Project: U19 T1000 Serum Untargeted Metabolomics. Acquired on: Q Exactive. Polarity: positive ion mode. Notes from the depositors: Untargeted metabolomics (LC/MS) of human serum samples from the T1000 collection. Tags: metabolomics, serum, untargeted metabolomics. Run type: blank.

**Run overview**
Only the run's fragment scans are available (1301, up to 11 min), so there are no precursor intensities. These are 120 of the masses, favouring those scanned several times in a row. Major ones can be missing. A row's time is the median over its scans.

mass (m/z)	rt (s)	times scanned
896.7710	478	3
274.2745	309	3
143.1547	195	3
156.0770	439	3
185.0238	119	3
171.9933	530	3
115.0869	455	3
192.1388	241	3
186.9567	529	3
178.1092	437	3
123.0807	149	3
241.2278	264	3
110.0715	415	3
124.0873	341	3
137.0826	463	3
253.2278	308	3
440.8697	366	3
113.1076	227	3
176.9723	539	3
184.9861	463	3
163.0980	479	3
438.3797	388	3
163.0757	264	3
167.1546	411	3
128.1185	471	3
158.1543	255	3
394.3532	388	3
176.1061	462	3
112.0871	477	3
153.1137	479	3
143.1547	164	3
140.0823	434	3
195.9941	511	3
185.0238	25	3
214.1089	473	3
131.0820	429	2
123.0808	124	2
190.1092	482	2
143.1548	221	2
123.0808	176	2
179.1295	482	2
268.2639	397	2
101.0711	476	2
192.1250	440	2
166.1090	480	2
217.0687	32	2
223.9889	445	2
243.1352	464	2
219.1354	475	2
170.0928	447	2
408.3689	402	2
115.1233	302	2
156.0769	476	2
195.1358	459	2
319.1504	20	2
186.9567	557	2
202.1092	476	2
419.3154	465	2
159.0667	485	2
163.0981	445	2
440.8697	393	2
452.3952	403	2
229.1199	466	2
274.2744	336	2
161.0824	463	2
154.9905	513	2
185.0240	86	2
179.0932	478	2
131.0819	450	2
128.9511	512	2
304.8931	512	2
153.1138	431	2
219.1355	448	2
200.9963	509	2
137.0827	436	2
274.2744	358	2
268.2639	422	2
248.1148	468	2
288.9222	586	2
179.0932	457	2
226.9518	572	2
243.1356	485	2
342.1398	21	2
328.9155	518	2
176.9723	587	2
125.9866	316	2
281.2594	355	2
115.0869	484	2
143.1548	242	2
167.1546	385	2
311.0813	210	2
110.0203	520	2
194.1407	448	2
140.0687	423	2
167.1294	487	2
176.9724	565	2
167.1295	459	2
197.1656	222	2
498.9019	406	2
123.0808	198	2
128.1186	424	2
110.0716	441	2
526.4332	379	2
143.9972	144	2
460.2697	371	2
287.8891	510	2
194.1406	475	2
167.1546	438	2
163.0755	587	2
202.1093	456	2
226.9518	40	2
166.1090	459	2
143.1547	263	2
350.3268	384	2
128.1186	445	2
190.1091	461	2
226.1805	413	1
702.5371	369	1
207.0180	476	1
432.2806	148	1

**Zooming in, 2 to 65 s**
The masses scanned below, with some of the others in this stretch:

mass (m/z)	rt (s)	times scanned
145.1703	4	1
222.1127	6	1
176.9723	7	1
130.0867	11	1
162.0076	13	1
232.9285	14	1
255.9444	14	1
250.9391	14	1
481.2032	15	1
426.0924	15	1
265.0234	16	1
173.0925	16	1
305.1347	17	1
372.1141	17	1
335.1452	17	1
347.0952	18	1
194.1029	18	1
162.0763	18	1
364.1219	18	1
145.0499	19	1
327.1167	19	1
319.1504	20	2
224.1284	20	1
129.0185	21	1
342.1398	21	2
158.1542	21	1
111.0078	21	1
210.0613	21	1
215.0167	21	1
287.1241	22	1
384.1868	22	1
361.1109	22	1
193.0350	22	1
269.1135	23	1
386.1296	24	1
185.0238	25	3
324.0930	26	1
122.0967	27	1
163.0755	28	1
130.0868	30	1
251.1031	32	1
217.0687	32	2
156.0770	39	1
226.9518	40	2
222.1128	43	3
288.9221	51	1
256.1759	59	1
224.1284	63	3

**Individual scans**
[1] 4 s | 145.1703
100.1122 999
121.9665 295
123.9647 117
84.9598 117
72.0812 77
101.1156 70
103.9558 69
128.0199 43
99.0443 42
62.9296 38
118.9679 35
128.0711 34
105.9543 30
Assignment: Likely formula C8H20N2 ([M+H]+, ion C8H21N2+). Class: Organonitrogen compounds.
Chance of each structure for C8H20N2 [M+H]+:
- N,N'-diethylbutane-1,4-diamine, CCNCCCCNCC: 0.32
- other: 0.68
Annotated peaks:
- 100.1122: C6H14N+ loss of C2H7N
- 72.0812: C4H10N+ loss of C4H11N

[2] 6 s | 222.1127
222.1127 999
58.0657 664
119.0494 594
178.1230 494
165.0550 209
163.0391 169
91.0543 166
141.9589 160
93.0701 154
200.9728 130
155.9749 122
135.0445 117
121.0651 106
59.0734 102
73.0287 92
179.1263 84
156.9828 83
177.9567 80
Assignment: Composition C12H16NO3+; not identified further.
Annotated peaks:
- 222.1127: precursor
- 178.1230: C11H16NO+ loss of CO2
- 165.0550: C9H9O3+ loss of C3H7N
- 163.0391: C9H7O3+ loss of C3H9N
- 135.0445: C8H7O2+ loss of C4H9NO
- 121.0651: C8H9O+
- 119.0494: C8H7O+
- 93.0701: C7H9+
- 91.0543: C7H7+
- 73.0287: C3H5O2+
- 58.0657: C3H8N+

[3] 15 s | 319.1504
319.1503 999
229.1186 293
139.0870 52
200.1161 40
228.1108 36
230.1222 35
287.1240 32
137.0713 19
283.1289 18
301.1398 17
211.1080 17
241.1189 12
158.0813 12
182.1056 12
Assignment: The ion is best explained as C13H23N2O7+.
Annotated peaks:
- 319.1503: precursor
- 301.1398: C13H21N2O6+ loss of H2O
- 287.1240: C12H19N2O6+ loss of CH4O
- 283.1289: C13H19N2O5+ loss of 2 H2O
- 241.1189: C11H17N2O4+ loss of C2H6O3
- 229.1186: C10H17N2O4+ loss of C3H6O3
- 228.1108: C10H16N2O4+•
- 211.1080: C10H15N2O3+
- 158.0813: C7H12NO3+
- 139.0870: C7H11N2O+
- 137.0713: C7H9N2O+

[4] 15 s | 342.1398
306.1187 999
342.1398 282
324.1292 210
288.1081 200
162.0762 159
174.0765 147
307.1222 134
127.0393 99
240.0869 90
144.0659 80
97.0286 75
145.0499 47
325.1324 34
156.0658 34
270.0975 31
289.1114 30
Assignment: Likely formula C12H23NO10 ([M+H]+, ion C12H24NO10+).
Annotated peaks:
- 342.1398: precursor
- 324.1292: C12H22NO9+ loss of H2O
- 306.1187: C12H20NO8+ loss of 2 H2O
- 288.1081: C12H18NO7+ loss of 3 H2O
- 240.0869: C11H14NO5+
- 174.0765: C7H12NO4+
- 162.0762: C6H12NO4+
- 145.0499: C6H9O4+
- 144.0659: C6H10NO3+
- 127.0393: C6H7O3+
- 97.0286: C5H5O2+

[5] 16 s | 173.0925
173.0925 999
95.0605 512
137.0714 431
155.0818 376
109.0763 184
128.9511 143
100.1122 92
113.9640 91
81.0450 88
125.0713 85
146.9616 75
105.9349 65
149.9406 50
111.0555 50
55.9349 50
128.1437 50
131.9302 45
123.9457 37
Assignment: [M+H]+ of C7H12N2O3; best candidate, uncertain: 4-(1H-imidazol-5-yl)butane-1,2,3-triol, OCC(O)C(O)Cc1cnc[nH]1.
Chance of each structure for C7H12N2O3 [M+H]+:
- 4-(1H-imidazol-5-yl)butane-1,2,3-triol, OCC(O)C(O)Cc1cnc[nH]1: 0.60
- other: 0.40
Annotated peaks:
- 173.0925: precursor
- 155.0818: C7H11N2O2+ loss of H2O
- 137.0714: C7H9N2O+ loss of 2 H2O
- 125.0713: C6H9N2O+ loss of CH4O2
- 111.0555: C5H7N2O+ loss of C2H6O2
- 109.0763: C6H9N2+ loss of CH2O2 + H2O
- 95.0605: C5H7N2+ loss of C2H6O3
- 81.0450: C4H5N2+ loss of C3H8O3

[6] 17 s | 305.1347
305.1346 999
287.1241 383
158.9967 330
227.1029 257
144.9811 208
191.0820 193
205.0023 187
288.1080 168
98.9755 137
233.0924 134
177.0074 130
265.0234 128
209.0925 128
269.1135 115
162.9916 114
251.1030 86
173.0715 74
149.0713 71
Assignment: Composition C12H21N2O7+; not identified further.
Chance of each structure for C12H20N2O7 [M+H]+:
- Deoxyfructosazine, OCC(O)C(O)Cc1cnc(C(O)C(O)C(O)CO)cn1: 0.31
- OCC(O)C(O)Cc1cncc(C(O)C(O)C(O)CO)n1: 0.22
- other: 0.47
Annotated peaks:
- 305.1346: precursor
- 288.1080: C12H18NO7+ loss of NH3
- 287.1241: C12H19N2O6+ loss of H2O
- 269.1135: C12H17N2O5+ loss of 2 H2O
- 251.1030: C12H15N2O4+ loss of 3 H2O
- 233.0924: C12H13N2O3+
- 227.1029: C10H15N2O4+ loss of C2H6O3
- 209.0925: C10H13N2O3+
- 191.0820: C10H11N2O2+
- 173.0715: C10H9N2O+
- 149.0713: C8H9N2O+

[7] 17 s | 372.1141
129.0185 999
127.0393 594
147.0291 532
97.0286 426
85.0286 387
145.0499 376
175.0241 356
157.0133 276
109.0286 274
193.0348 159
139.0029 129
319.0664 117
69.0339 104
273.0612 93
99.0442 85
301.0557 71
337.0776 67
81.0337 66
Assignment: Likely formula C12H18O12 ([M+NH4]+, ion C12H22NO12+).
Chance of each structure for C12H18O12 [M+NH4]+:
- O=CC(O)C(O)C(O)C(O)COC(=O)CC(O)(CC(=O)O)C(=O)O: 0.08
- O=C(O)CC(O)(CC(=O)OCC1OC(O)C(O)C(O)C1O)C(=O)O (in silico): 0.03
- other: 0.89
Annotated peaks:
- 337.0776: C12H17O11+ loss of H2O + NH3
- 319.0664: C12H15O10+ loss of 2 H2O + NH3
- 301.0557: C12H13O9+
- 273.0612: C11H13O8+
- 193.0348: C6H9O7+
- 175.0241: C6H7O6+
- 157.0133: C6H5O5+
- 147.0291: C5H7O5+
- 145.0499: C6H9O4+
- 129.0185: C5H5O4+
- 127.0393: C6H7O3+
- 109.0286: C6H5O2+
- 99.0442: C5H7O2+
- 97.0286: C5H5O2+
- 85.0286: C4H5O2+
- 81.0337: C5H5O+
- 69.0339: C4H5O+

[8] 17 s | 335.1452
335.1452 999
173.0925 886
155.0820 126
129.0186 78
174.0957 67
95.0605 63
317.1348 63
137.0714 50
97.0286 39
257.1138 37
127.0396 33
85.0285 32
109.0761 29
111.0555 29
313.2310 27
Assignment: Likely formula C13H22N2O8 ([M+H]+, ion C13H23N2O8+).
Annotated peaks:
- 335.1452: precursor
- 317.1348: C13H21N2O7+ loss of H2O
- 257.1138: C11H17N2O5+ loss of C2H6O3
- 173.0925: C7H13N2O3+
- 155.0820: C7H11N2O2+
- 137.0714: C7H9N2O+
- 129.0186: C5H5O4+
- 97.0286: C5H5O2+
- 95.0605: C5H7N2+

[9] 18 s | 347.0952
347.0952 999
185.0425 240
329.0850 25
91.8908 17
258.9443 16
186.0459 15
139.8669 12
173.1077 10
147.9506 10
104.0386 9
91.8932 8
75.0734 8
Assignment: Composition C12H20NaO10+; not identified further.
Annotated peaks:
- 347.0952: precursor
- 329.0850: C12H18NaO9+ loss of H2O
- 185.0425: C6H10NaO5+

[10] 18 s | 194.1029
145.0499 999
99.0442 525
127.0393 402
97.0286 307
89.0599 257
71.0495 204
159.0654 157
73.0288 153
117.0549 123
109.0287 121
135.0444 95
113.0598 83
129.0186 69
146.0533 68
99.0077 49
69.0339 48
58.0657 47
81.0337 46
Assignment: Likely formula C7H12O5 ([M+NH4]+, ion C7H16NO5+).
Annotated peaks:
- 159.0654: C7H11O4+ loss of H2O + NH3
- 145.0499: C6H9O4+
- 127.0393: C6H7O3+
- 117.0549: C5H9O3+ loss of C2H7NO2
- 113.0598: C6H9O2+
- 109.0287: C6H5O2+
- 99.0442: C5H7O2+
- 99.0077: C4H3O3+
- 97.0286: C5H5O2+
- 89.0599: C4H9O2+
- 81.0337: C5H5O+
- 73.0288: C3H5O2+
- 71.0495: C4H7O+
- 69.0339: C4H5O+

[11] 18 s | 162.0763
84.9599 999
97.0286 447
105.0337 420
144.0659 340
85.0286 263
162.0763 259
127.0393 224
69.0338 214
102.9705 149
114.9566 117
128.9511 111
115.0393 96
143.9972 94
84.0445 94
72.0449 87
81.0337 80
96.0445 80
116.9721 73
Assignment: Composition C6H12NO4+; not identified further. Some main peaks are unassigned, so the spectrum may be mixed.

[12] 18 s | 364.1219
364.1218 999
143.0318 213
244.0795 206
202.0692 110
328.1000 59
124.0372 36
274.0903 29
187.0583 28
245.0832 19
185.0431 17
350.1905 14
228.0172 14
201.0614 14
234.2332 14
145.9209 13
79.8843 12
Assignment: Elutes with scan 4, and the two masses fit one molecule, C12H23NO10, as [M+H]+ there and [M+Na]+ here. The ion is then C12H23NNaO10+.
Annotated peaks:
- 364.1218: precursor
- 274.0903: C9H17NNaO7+ loss of C3H6O3
- 244.0795: C8H15NNaO6+
- 202.0692: C6H13NNaO5+
- 201.0614: C5H13O8+
- 187.0583: C6H12NaO5+
- 185.0431: C6H10NaO5+
- 143.0318: C4H8NaO4+
- 124.0372: C4H7NNaO2+

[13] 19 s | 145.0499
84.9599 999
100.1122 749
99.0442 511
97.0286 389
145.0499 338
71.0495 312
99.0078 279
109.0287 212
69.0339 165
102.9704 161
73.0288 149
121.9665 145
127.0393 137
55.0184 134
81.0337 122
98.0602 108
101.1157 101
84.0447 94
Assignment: Composition C6H9O4+; not identified further.
Annotated peaks:
- 145.0499: precursor
- 127.0393: C6H7O3+ loss of H2O
- 109.0287: C6H5O2+ loss of 2 H2O
- 99.0442: C5H7O2+ loss of CH2O2
- 99.0078: C4H3O3+ loss of C2H6O
- 97.0286: C5H5O2+ loss of CH4O2
- 81.0337: C5H5O+ loss of CH2O2 + H2O
- 73.0288: C3H5O2+ loss of C3H4O2
- 71.0495: C4H7O+ loss of C2H2O3
- 69.0339: C4H5O+ loss of C2H4O3
- 55.0184: C3H3O+ loss of C3H6O3

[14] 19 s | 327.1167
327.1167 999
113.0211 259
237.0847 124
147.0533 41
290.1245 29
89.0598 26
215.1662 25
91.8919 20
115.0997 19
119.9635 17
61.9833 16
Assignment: Tentative composition C12H20N2NaO7+.
Chance of each structure for C12H20N2O7 [M+Na]+:
- OCC(O)C(O)Cc1cncc(C(O)C(O)C(O)CO)n1: 0.46
- Deoxyfructosazine, OCC(O)C(O)Cc1cnc(C(O)C(O)C(O)CO)cn1: 0.09
- other: 0.45
Annotated peaks:
- 327.1167: precursor
- 290.1245: C12H20NO7+ loss of NNa
- 237.0847: C9H14N2NaO4+ loss of C3H6O3
- 147.0533: C6H8N2NaO+
- 113.0211: C3H6NaO3+
- 89.0598: C4H9O2+

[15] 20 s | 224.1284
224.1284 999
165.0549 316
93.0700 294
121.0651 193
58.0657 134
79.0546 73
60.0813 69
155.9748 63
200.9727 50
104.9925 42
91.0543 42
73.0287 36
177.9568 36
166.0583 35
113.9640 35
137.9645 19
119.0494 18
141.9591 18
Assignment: Composition C12H18NO3+; not identified further.
Annotated peaks:
- 224.1284: precursor
- 165.0549: C9H9O3+ loss of C3H9N
- 121.0651: C8H9O+
- 119.0494: C8H7O+
- 93.0700: C7H9+
- 91.0543: C7H7+
- 79.0546: C6H7+
- 73.0287: C3H5O2+
- 60.0813: C3H10N+
- 58.0657: C3H8N+

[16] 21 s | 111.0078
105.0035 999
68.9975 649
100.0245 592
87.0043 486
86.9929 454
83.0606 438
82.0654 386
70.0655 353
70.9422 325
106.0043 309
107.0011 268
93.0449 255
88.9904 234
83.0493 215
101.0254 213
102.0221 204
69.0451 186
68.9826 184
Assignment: Losses from the precursor: C2H2O to 68.9975.

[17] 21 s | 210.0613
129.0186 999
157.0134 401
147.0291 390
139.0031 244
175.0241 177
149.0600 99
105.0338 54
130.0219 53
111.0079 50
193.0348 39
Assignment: [M+NH4]+ of Citric acid (C6H8O7); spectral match. OC(=O)CC(O)(CC(=O)O)C(=O)O. (Organic acids and derivatives / Carboxylic acids and derivatives).
Annotated peaks:
- 193.0348: C6H9O7+ loss of NH3
- 175.0241: C6H7O6+ loss of H2O + NH3
- 157.0134: C6H5O5+ loss of 2 H2O + NH3
- 147.0291: C5H7O5+ loss of CH5NO2
- 129.0186: C5H5O4+
- 111.0079: C5H3O3+

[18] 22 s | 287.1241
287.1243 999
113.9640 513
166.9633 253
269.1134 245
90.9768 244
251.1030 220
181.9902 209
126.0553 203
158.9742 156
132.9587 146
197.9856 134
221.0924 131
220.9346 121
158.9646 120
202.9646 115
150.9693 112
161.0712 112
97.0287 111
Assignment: Composition C12H19N2O6+; not identified further. Another ion of the same compound would help confirm this. Some main peaks are unassigned, so the spectrum may be mixed.

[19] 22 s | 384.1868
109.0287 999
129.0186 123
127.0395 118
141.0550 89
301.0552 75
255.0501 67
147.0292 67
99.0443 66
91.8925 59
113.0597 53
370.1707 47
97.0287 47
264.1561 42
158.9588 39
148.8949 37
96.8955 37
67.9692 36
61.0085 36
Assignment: Tentative composition C15H30NO10+.
Chance of each structure:
- COCOC1C(OC)OC(COC(C)=O)C(OC(C)=O)C1OCOC as [M+NH4]+: 0.35
- CC(C)OC1OC(COC(=O)CC(C)(O)CC(=O)O)C(O)C(O)C1O as [M+NH4]+: 0.06
- CC(C)NC1OC(CO)C(OC2OC(CO)C(O)C(O)C2O)C(O)C1O as [M+H]+: 0.03
- other: 0.56
Annotated peaks:
- 370.1707: C14H28NO10+ loss of CH2
- 147.0292: C5H7O5+
- 141.0550: C7H9O3+
- 129.0186: C5H5O4+
- 127.0395: C6H7O3+
- 113.0597: C6H9O2+
- 109.0287: C6H5O2+
- 99.0443: C5H7O2+
- 97.0287: C5H5O2+

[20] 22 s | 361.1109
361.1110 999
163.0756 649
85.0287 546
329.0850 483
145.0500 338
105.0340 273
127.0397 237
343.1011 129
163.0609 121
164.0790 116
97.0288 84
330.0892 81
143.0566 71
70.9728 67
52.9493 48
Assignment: Losses from the precursor: H2O to 343.1011, CH4O to 329.0850. Candidate ion formulas, none certain: C13H22NaO10+ 0.57; C19H21O5S+ 0.41. Top candidate: [M+Na]+ of C13H22O10. Under C13H22NaO10+: assigned product ions: 343.1011 C13H20NaO9+, 329.0850 C12H18NaO9+, 163.0756 C10H11O2+, 163.0609 C6H11O5+, 145.0500 C6H9O4+, 127.0397 C6H7O3+, 105.0340 C7H5O+, 97.0288 C5H5O2+, 85.0287 C4H5O2+.

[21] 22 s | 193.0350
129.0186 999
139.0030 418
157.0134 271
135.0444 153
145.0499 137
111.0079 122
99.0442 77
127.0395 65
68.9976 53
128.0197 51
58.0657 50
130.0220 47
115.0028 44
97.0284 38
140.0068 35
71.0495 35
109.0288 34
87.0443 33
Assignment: Elutes with scan 17, and together they fit one molecule, C6H8O7, as [M+NH4]+ there and [M+H]+ here. C6H8O7, [M+H]+: Citric acid or an isomer (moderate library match). O=C(O)CC(O)(CC(=O)O)C(=O)O. Compound class: Carboxylic acids and derivatives.
Annotated peaks:
- 157.0134: C6H5O5+ loss of 2 H2O
- 129.0186: C5H5O4+ loss of CH2O2 + H2O
- 115.0028: C4H3O4+ loss of C2H6O3
- 111.0079: C5H3O3+
- 68.9976: C3HO2+

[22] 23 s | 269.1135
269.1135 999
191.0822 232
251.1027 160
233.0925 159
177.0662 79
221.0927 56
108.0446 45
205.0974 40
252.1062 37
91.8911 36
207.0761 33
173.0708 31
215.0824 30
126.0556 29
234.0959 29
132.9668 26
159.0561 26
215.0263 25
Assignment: Composition C12H17N2O5+; not identified further.
Annotated peaks:
- 269.1135: precursor
- 251.1027: C12H15N2O4+ loss of H2O
- 233.0925: C12H13N2O3+ loss of 2 H2O
- 221.0927: C11H13N2O3+ loss of CH4O2
- 215.0824: C12H11N2O2+ loss of 3 H2O
- 207.0761: C10H11N2O3+ loss of C2H6O2
- 205.0974: C11H13N2O2+ loss of CH2O2 + H2O
- 191.0822: C10H11N2O2+ loss of C2H6O3
- 177.0662: C9H9N2O2+ loss of C3H8O3
- 173.0708: C10H9N2O+
- 159.0561: C9H7N2O+
- 126.0556: C6H8NO2+
- 108.0446: C6H6NO+

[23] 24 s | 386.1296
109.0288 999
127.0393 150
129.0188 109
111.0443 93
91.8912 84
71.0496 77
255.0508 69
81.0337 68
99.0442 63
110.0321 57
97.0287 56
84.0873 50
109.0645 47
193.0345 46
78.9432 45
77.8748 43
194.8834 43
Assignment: Candidate ion formulas, none certain: C13H24NO12+ 0.85. Under C13H24NO12+: fragments: 255.0508 C11H11O7+, 193.0345 C6H9O7+, 129.0188 C5H5O4+, 127.0393 C6H7O3+, 111.0443 C6H7O2+, 109.0645 C7H9O+, 109.0288 C6H5O2+, 99.0442 C5H7O2+, 97.0287 C5H5O2+, 81.0337 C5H5O+, 71.0496 C4H7O+.

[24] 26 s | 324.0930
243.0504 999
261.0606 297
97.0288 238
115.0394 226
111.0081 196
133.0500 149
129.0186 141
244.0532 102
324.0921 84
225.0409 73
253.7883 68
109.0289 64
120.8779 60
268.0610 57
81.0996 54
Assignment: Tentative composition C11H18NO10+.
Annotated peaks:
- 324.0921: precursor
- 261.0606: C10H13O8+ loss of CH5NO2
- 243.0504: C10H11O7+
- 133.0500: C5H9O4+
- 129.0186: C5H5O4+
- 115.0394: C5H7O3+
- 111.0081: C5H3O3+
- 109.0289: C6H5O2+
- 97.0288: C5H5O2+

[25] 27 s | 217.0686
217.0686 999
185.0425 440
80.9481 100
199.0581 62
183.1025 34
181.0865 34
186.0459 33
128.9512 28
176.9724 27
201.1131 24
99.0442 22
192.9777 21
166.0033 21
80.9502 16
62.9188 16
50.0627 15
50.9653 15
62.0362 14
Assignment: Likely formula C7H14O6 ([M+Na]+, ion C7H14NaO6+).
Chance of each structure for C7H14O6 [M+Na]+:
- Methyl beta-galactoside, COC1OC(CO)C(O)C(O)C1O: 0.21
- 3-O-Methyl-Beta-Glucopyranose, COC1C(O)C(O)OC(CO)C1O: 0.03
- other: 0.76
Annotated peaks:
- 217.0686: precursor
- 199.0581: C7H12NaO5+ loss of H2O
- 185.0425: C6H10NaO5+ loss of CH4O
- 99.0442: C5H7O2+

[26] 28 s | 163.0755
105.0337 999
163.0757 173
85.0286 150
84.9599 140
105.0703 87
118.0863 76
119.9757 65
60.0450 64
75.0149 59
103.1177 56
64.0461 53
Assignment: Composition C10H11O2+; not identified further. Possibly formed in the source.
Annotated peaks:
- 163.0757: precursor
- 105.0703: C8H9+ loss of C2H2O2
- 105.0337: C7H5O+ loss of C3H6O
- 85.0286: C4H5O2+ loss of C6H6

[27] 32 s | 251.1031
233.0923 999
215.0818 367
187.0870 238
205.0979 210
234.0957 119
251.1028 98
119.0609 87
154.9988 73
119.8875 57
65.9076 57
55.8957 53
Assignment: Composition C12H15N2O4+; not identified further.
Annotated peaks:
- 251.1028: precursor
- 233.0923: C12H13N2O3+ loss of H2O
- 215.0818: C12H11N2O2+ loss of 2 H2O
- 205.0979: C11H13N2O2+ loss of CH2O2
- 187.0870: C11H11N2O+ loss of CH2O2 + H2O
- 119.0609: C7H7N2+

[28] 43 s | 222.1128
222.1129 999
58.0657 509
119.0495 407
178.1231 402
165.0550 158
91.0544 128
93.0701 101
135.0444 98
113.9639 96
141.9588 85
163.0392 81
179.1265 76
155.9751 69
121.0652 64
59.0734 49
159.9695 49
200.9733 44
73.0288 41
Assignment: Composition C12H16NO3+; not identified further.
Annotated peaks:
- 222.1129: precursor
- 178.1231: C11H16NO+ loss of CO2
- 165.0550: C9H9O3+ loss of C3H7N
- 163.0392: C9H7O3+ loss of C3H9N
- 135.0444: C8H7O2+ loss of C4H9NO
- 121.0652: C8H9O+
- 119.0495: C8H7O+
- 93.0701: C7H9+
- 91.0544: C7H7+
- 73.0288: C3H5O2+
- 58.0657: C3H8N+

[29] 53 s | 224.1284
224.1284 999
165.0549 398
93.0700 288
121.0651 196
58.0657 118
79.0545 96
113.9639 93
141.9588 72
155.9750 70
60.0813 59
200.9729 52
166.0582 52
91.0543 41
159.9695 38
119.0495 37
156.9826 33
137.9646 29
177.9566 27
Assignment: Composition C12H18NO3+; not identified further.
Annotated peaks:
- 224.1284: precursor
- 165.0549: C9H9O3+ loss of C3H9N
- 121.0651: C8H9O+
- 119.0495: C8H7O+
- 93.0700: C7H9+
- 91.0543: C7H7+
- 79.0545: C6H7+
- 60.0813: C3H10N+
- 58.0657: C3H8N+

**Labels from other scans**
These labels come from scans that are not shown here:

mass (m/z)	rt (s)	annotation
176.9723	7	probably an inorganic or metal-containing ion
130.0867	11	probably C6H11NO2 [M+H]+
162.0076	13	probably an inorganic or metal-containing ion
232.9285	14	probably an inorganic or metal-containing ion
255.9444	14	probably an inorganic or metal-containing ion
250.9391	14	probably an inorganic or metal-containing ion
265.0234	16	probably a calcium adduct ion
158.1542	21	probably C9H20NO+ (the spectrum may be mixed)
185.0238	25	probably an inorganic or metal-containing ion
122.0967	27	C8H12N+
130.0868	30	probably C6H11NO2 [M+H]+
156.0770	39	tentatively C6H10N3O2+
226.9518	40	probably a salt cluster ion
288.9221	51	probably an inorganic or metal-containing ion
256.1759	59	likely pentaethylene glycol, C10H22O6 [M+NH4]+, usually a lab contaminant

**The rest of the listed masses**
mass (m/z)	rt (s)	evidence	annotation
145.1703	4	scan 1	probably C8H20N2 [M+H]+
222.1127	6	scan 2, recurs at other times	C12H16NO3+ (perhaps background, or a peak's tail)
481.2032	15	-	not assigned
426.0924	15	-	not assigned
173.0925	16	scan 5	tentatively 4-(1H-imidazol-5-yl)butane-1,2,3-triol, C7H12N2O3 [M+H]+
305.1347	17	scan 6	C12H21N2O7+
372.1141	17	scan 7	probably C12H18O12 [M+NH4]+
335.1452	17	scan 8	probably C13H22N2O8 [M+H]+
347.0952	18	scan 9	C12H20NaO10+
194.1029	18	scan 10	probably C7H12O5 [M+NH4]+
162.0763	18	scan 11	probably C6H12NO4+ (the spectrum may be mixed)
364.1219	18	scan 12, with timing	probably [M+Na]+ of the molecule that gives 342.1398 (C12H23NO10)
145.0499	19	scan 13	C6H9O4+
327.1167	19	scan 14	tentatively C12H20N2NaO7+
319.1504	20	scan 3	C13H23N2O7+
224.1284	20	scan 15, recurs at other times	C12H18NO3+ (perhaps background, or a peak's tail)
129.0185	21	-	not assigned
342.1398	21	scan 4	probably C12H23NO10 [M+H]+
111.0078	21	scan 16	not assigned
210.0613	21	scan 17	putatively Citric acid, C6H8O7 [M+NH4]+
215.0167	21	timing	probably [M+Na]+ of the molecule that gives 210.0613 (putatively Citric acid)
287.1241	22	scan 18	probably C12H19N2O6+ (the spectrum may be mixed)
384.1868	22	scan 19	tentatively C15H30NO10+
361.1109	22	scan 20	not assigned
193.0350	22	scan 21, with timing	probably [M+H]+ of the molecule that gives 210.0613 (putatively Citric acid)
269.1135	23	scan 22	C12H17N2O5+
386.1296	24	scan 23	not assigned
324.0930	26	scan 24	tentatively C11H18NO10+
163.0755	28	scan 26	C10H11O2+
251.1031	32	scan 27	C12H15N2O4+
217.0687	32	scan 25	probably C7H14O6 [M+Na]+
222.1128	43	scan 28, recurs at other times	C12H16NO3+ (perhaps background, or a peak's tail)
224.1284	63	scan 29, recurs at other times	C12H18NO3+ (perhaps background, or a peak's tail)

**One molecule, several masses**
- At 21 s, 2 masses probably come from one molecule, C12H23NO10: 342.1398 [M+H]+ and 364.1219 [M+Na]+.
- At 21 s, 3 masses probably come from one molecule, putatively Citric acid (C6H8O7): 210.0613 [M+NH4]+, 193.0350 [M+H]+ and 215.0167 [M+Na]+.